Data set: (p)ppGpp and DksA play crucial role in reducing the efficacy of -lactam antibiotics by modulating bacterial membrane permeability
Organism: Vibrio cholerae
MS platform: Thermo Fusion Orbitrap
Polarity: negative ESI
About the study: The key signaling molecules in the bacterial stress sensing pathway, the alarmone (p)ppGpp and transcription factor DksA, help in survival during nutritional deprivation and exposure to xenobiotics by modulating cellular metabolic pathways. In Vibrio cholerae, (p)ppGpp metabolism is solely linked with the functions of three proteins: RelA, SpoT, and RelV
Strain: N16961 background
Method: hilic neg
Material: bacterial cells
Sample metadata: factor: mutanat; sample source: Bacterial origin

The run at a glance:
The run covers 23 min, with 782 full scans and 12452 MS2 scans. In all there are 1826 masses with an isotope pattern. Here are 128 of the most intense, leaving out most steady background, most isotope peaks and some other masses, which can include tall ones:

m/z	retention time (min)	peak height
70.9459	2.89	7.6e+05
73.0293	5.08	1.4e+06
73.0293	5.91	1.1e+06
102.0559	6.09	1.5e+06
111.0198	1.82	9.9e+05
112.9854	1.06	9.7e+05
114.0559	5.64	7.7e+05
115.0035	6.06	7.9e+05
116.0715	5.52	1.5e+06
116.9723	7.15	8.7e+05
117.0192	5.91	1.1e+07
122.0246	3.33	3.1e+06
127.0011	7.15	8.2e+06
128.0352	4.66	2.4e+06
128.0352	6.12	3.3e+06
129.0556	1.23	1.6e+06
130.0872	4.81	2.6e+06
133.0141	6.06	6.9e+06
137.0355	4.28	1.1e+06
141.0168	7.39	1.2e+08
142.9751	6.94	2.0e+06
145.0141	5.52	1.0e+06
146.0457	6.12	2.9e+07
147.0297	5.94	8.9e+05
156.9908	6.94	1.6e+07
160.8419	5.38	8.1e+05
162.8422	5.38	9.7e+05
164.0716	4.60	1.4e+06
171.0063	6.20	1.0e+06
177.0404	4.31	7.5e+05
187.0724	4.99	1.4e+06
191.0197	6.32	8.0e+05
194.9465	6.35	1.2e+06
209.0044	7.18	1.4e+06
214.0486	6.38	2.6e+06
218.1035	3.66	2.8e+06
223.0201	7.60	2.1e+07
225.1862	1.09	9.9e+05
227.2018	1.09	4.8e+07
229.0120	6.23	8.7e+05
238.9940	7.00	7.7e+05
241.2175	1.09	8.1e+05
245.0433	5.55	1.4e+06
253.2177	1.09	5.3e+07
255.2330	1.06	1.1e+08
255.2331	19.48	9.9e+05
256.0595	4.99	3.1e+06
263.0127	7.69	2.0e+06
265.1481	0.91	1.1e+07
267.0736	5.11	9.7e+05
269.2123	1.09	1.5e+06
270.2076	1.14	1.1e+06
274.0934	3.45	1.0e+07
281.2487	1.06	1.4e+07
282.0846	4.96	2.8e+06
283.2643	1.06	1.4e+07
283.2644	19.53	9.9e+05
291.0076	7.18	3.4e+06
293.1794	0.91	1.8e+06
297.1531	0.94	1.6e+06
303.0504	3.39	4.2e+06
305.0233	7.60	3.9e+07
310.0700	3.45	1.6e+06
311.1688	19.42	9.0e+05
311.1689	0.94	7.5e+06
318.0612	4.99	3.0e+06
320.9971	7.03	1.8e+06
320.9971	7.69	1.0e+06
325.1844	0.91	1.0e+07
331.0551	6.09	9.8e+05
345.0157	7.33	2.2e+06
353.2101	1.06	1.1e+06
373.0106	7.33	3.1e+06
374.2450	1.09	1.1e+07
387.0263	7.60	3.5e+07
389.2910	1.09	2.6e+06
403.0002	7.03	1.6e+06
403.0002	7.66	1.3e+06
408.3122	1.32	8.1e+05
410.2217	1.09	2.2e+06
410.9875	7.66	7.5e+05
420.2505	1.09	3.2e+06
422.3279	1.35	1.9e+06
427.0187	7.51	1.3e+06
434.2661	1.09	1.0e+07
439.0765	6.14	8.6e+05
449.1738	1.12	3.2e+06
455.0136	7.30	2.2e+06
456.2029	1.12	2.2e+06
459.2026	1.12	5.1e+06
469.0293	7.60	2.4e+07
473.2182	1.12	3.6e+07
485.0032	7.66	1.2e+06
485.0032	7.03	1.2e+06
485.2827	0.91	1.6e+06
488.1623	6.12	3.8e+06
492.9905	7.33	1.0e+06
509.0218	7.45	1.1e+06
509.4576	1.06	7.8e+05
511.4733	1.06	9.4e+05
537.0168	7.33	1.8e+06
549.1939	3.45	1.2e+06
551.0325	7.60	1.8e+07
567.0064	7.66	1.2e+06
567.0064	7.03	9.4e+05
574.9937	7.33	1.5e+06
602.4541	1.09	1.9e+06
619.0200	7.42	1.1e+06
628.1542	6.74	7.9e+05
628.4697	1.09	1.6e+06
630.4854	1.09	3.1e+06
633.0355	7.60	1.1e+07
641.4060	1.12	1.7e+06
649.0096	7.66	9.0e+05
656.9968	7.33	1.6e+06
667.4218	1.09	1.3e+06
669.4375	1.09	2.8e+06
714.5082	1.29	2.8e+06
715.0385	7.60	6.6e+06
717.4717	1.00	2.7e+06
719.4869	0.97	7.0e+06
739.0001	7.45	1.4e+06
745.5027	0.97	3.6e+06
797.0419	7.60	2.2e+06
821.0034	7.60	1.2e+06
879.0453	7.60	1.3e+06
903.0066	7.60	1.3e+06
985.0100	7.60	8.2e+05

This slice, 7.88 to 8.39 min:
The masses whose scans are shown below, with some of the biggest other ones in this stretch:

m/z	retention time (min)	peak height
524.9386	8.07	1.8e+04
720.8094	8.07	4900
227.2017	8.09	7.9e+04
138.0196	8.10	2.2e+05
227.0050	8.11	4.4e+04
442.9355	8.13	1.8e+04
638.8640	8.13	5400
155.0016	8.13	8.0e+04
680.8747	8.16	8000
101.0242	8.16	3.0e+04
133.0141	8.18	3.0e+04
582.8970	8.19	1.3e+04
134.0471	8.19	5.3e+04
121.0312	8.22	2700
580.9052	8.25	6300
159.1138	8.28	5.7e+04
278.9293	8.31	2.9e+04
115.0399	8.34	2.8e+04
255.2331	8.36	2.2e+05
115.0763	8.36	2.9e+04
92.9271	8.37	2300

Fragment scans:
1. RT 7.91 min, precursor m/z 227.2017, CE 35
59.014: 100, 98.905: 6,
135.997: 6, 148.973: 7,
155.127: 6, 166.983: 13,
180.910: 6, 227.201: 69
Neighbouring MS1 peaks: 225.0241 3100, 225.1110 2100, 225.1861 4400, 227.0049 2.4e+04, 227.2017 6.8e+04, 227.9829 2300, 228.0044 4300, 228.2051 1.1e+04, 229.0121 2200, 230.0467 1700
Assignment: Likely formula C14H28O2 ([M-H]-, ion C14H27O2-). Estimated probability 0.93. Class: Fatty Acyls.
Peak formulas, by exact mass: 59.014 C2H3O2-; 227.201 C14H27O2- (precursor)
Structure candidates for C14H28O2 [M-H]-, most likely first: Dodecyl acetate, CCCCCCCCCCCCOC(C)=O (11%); Myristic acid, CCCCCCCCCCCCCC(=O)O (10%); not listed (79%)

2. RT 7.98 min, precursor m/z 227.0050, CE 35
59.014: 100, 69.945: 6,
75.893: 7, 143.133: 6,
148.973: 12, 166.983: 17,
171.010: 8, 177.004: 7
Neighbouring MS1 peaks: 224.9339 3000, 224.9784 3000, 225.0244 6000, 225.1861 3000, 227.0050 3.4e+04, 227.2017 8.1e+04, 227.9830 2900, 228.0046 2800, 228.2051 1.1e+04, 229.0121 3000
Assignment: Candidate ion formulas, none certain: C6H11O5S2-, score 0.33. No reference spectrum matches. The spectrum may be mixed.

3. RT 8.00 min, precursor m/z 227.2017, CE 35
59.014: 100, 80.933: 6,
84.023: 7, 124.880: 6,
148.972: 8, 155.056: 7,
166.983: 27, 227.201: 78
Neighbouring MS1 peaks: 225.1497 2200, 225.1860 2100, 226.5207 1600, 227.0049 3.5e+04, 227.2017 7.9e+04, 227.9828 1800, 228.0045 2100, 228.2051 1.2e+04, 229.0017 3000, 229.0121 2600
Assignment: Likely formula C14H28O2 ([M-H]-, ion C14H27O2-). Estimated probability 0.93. Class: Fatty Acyls.
Peak formulas, by exact mass: 59.014 C2H3O2-; 227.201 C14H27O2- (precursor)
Structure candidates for C14H28O2 [M-H]-, most likely first: Dodecyl acetate, CCCCCCCCCCCCOC(C)=O (11%); Myristic acid, CCCCCCCCCCCCCC(=O)O (10%); not listed (79%)

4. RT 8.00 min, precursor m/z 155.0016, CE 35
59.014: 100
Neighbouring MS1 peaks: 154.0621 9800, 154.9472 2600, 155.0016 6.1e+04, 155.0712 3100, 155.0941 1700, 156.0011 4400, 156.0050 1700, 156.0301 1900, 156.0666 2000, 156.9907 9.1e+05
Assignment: Tentative composition C3H7O5S-. This spectrum alone may not be enough to confirm it. Estimated probability 0.78.
Peak formulas, by exact mass: 59.014 C2H3O2-
Structure candidates for C3H8O5S [M-H]-, most likely first: LLQ, O=S(=O)(O)CC(O)CO (45%); 2,2-dihydroxypropane-1-sulfonic acid, CC(O)(O)CS(=O)(=O)O (3%); not listed (52%)

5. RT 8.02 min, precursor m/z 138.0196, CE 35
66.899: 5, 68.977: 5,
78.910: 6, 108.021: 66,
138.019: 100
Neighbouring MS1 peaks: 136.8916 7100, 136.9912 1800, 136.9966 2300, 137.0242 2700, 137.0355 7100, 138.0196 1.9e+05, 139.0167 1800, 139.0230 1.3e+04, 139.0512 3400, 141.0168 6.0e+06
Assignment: Likely formula C6H5NO3 ([M-H]-, ion C6H4NO3-).

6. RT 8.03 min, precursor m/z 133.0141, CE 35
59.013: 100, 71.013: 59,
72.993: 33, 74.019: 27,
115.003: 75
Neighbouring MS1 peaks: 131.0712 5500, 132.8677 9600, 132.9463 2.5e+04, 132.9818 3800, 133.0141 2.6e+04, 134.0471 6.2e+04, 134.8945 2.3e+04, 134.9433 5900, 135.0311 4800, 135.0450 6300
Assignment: The ion is C4H5O5-. Estimated probability 1.00.
Peak formulas, by exact mass: 59.013 C2H3O2-; 71.013 C3H3O2-; 72.993 C2HO3-; 115.003 C4H3O4-

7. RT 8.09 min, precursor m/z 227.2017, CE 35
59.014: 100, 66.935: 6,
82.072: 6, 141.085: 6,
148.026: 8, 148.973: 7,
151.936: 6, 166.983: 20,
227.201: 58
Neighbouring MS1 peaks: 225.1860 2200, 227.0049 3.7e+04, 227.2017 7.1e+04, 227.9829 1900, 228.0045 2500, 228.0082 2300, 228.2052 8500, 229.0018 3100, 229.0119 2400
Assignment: Likely formula C14H28O2 ([M-H]-, ion C14H27O2-). Estimated probability 0.92. Class: Fatty Acyls.
Peak formulas, by exact mass: 59.014 C2H3O2-; 227.201 C14H27O2- (precursor)
Structure candidates for C14H28O2 [M-H]-, most likely first: Dodecyl acetate, CCCCCCCCCCCCOC(C)=O (11%); Myristic acid, CCCCCCCCCCCCCC(=O)O (10%); not listed (79%)

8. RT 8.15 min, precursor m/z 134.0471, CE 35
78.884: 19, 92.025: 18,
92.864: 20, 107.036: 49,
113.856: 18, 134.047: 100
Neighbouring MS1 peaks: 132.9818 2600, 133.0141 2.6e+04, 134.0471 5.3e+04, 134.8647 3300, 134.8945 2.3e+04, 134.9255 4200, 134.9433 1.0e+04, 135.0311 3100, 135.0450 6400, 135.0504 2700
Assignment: The ion is C5H4N5-. Estimated probability 0.94.
Peak formulas, by exact mass: 92.025 C4H2N3-; 107.036 C4H3N4-; 134.047 C5H4N5- (precursor)

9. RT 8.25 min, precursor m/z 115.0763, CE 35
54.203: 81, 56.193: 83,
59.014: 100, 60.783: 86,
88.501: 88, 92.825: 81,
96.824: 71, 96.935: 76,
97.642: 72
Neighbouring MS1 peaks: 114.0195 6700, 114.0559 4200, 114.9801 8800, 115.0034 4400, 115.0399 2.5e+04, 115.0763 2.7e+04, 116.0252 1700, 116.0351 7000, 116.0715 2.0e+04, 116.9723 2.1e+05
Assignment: The ion is C6H11O2-. A better scan would help confirm this. Some main peaks are unassigned, so the spectrum may be mixed. The spectrum may be mixed.

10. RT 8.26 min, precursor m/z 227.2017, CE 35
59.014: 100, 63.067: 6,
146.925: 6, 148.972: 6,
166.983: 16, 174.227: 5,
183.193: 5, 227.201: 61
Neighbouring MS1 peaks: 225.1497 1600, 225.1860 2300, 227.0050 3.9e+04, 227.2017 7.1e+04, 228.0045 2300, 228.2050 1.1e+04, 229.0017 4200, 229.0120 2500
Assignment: Likely formula C14H28O2 ([M-H]-, ion C14H27O2-). Estimated probability 0.93. Class: Fatty Acyls.
Peak formulas, by exact mass: 59.014 C2H3O2-; 227.201 C14H27O2- (precursor)
Structure candidates for C14H28O2 [M-H]-, most likely first: Dodecyl acetate, CCCCCCCCCCCCOC(C)=O (11%); Myristic acid, CCCCCCCCCCCCCC(=O)O (10%); not listed (79%)

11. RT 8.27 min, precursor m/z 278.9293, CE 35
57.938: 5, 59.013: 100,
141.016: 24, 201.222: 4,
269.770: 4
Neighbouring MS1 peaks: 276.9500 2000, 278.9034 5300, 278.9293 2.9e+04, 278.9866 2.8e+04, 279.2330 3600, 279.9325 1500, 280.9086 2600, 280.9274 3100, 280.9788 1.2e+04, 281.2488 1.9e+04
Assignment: Reads as salt cluster ion (C4H6O8ClNaK-). A better scan would help confirm this. Estimated probability 0.95. The spectrum may be mixed.

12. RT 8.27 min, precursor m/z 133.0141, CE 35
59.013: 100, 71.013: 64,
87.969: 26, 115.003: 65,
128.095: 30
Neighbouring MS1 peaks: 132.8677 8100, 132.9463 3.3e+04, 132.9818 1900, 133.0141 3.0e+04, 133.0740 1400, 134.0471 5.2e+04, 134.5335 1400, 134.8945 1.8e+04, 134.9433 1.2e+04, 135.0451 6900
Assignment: The ion is C4H5O5-. Estimated probability 1.00.
Peak formulas, by exact mass: 59.013 C2H3O2-; 71.013 C3H3O2-; 115.003 C4H3O4-

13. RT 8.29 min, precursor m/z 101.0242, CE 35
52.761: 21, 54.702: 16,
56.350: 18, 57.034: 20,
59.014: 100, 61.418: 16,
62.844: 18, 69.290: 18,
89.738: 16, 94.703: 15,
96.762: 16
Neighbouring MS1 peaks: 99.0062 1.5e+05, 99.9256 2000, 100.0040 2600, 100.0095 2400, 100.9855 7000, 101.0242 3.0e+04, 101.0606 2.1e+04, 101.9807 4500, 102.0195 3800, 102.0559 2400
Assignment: The ion is C4H5O3-. Some main peaks are unassigned, so the spectrum may be mixed.

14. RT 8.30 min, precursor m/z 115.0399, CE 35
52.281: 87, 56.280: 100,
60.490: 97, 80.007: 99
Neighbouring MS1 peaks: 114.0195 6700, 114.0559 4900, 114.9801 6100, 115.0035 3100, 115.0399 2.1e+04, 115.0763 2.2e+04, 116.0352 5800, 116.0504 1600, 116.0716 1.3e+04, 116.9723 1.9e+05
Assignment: Tentative composition C5H7O3-. A better scan would help confirm this. Some main peaks are unassigned, so the spectrum may be mixed. The spectrum may be mixed.

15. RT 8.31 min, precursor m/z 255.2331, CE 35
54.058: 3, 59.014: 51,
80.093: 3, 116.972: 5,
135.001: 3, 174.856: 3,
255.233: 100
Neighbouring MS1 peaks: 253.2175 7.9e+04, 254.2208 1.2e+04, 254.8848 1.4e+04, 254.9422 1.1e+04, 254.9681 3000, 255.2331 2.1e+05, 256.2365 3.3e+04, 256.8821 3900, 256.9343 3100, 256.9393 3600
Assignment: The ion is C16H31O2-. Estimated probability 0.94.
Peak formulas, by exact mass: 59.014 C2H3O2-; 255.233 C16H31O2- (precursor)
Structure candidates for C16H32O2 [M-H]-, most likely first: tetradecan-2-yl acetate, CCCCCCCCCCCCC(C)OC(C)=O (7%); Tetradecyl acetate, CCCCCCCCCCCCCCOC(C)=O (4%); tetradecan-6-yl acetate, CCCCCCCCC(CCCCC)OC(C)=O (3%); tetradecan-7-yl acetate, CCCCCCCC(CCCCCC)OC(C)=O (3%); not listed (83%)

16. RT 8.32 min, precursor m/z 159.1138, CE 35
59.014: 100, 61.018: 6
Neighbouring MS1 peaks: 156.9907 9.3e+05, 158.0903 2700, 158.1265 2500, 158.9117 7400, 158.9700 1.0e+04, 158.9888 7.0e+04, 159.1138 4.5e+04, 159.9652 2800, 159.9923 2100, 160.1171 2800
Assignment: Tentative composition C7H15N2O2-. Estimated probability 0.78. The spectrum may be mixed.
Peak formulas, by exact mass: 59.014 C2H3O2-

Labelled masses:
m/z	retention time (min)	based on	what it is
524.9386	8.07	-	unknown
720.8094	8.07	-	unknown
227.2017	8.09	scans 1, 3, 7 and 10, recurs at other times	probably C14H28O2 [M-H]- (perhaps background, or a peak's tail)
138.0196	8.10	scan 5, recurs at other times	probably C6H5NO3 [M-H]- (perhaps background, or a peak's tail)
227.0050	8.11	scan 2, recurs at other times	unknown (perhaps background, or a peak's tail)
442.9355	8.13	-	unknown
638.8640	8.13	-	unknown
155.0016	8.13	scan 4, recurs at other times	tentatively C3H7O5S- (perhaps background, or a peak's tail)
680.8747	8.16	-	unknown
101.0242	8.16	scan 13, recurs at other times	probably C4H5O3- (the spectrum may be mixed) (perhaps background, or a peak's tail)
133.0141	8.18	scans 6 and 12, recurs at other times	C4H5O5- (perhaps background, or a peak's tail)
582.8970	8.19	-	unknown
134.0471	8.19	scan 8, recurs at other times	C5H4N5- (perhaps background, or a peak's tail)
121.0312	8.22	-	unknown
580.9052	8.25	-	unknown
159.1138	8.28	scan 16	tentatively C7H15N2O2- (the spectrum may be mixed)
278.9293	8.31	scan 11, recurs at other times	probably a salt cluster ion (perhaps background, or a peak's tail)
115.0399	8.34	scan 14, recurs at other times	tentatively C5H7O3- (the spectrum may be mixed) (perhaps background, or a peak's tail)
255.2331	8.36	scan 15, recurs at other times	C16H31O2- (perhaps background, or a peak's tail)
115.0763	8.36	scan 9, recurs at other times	probably C6H11O2- (the spectrum may be mixed) (perhaps background, or a peak's tail)
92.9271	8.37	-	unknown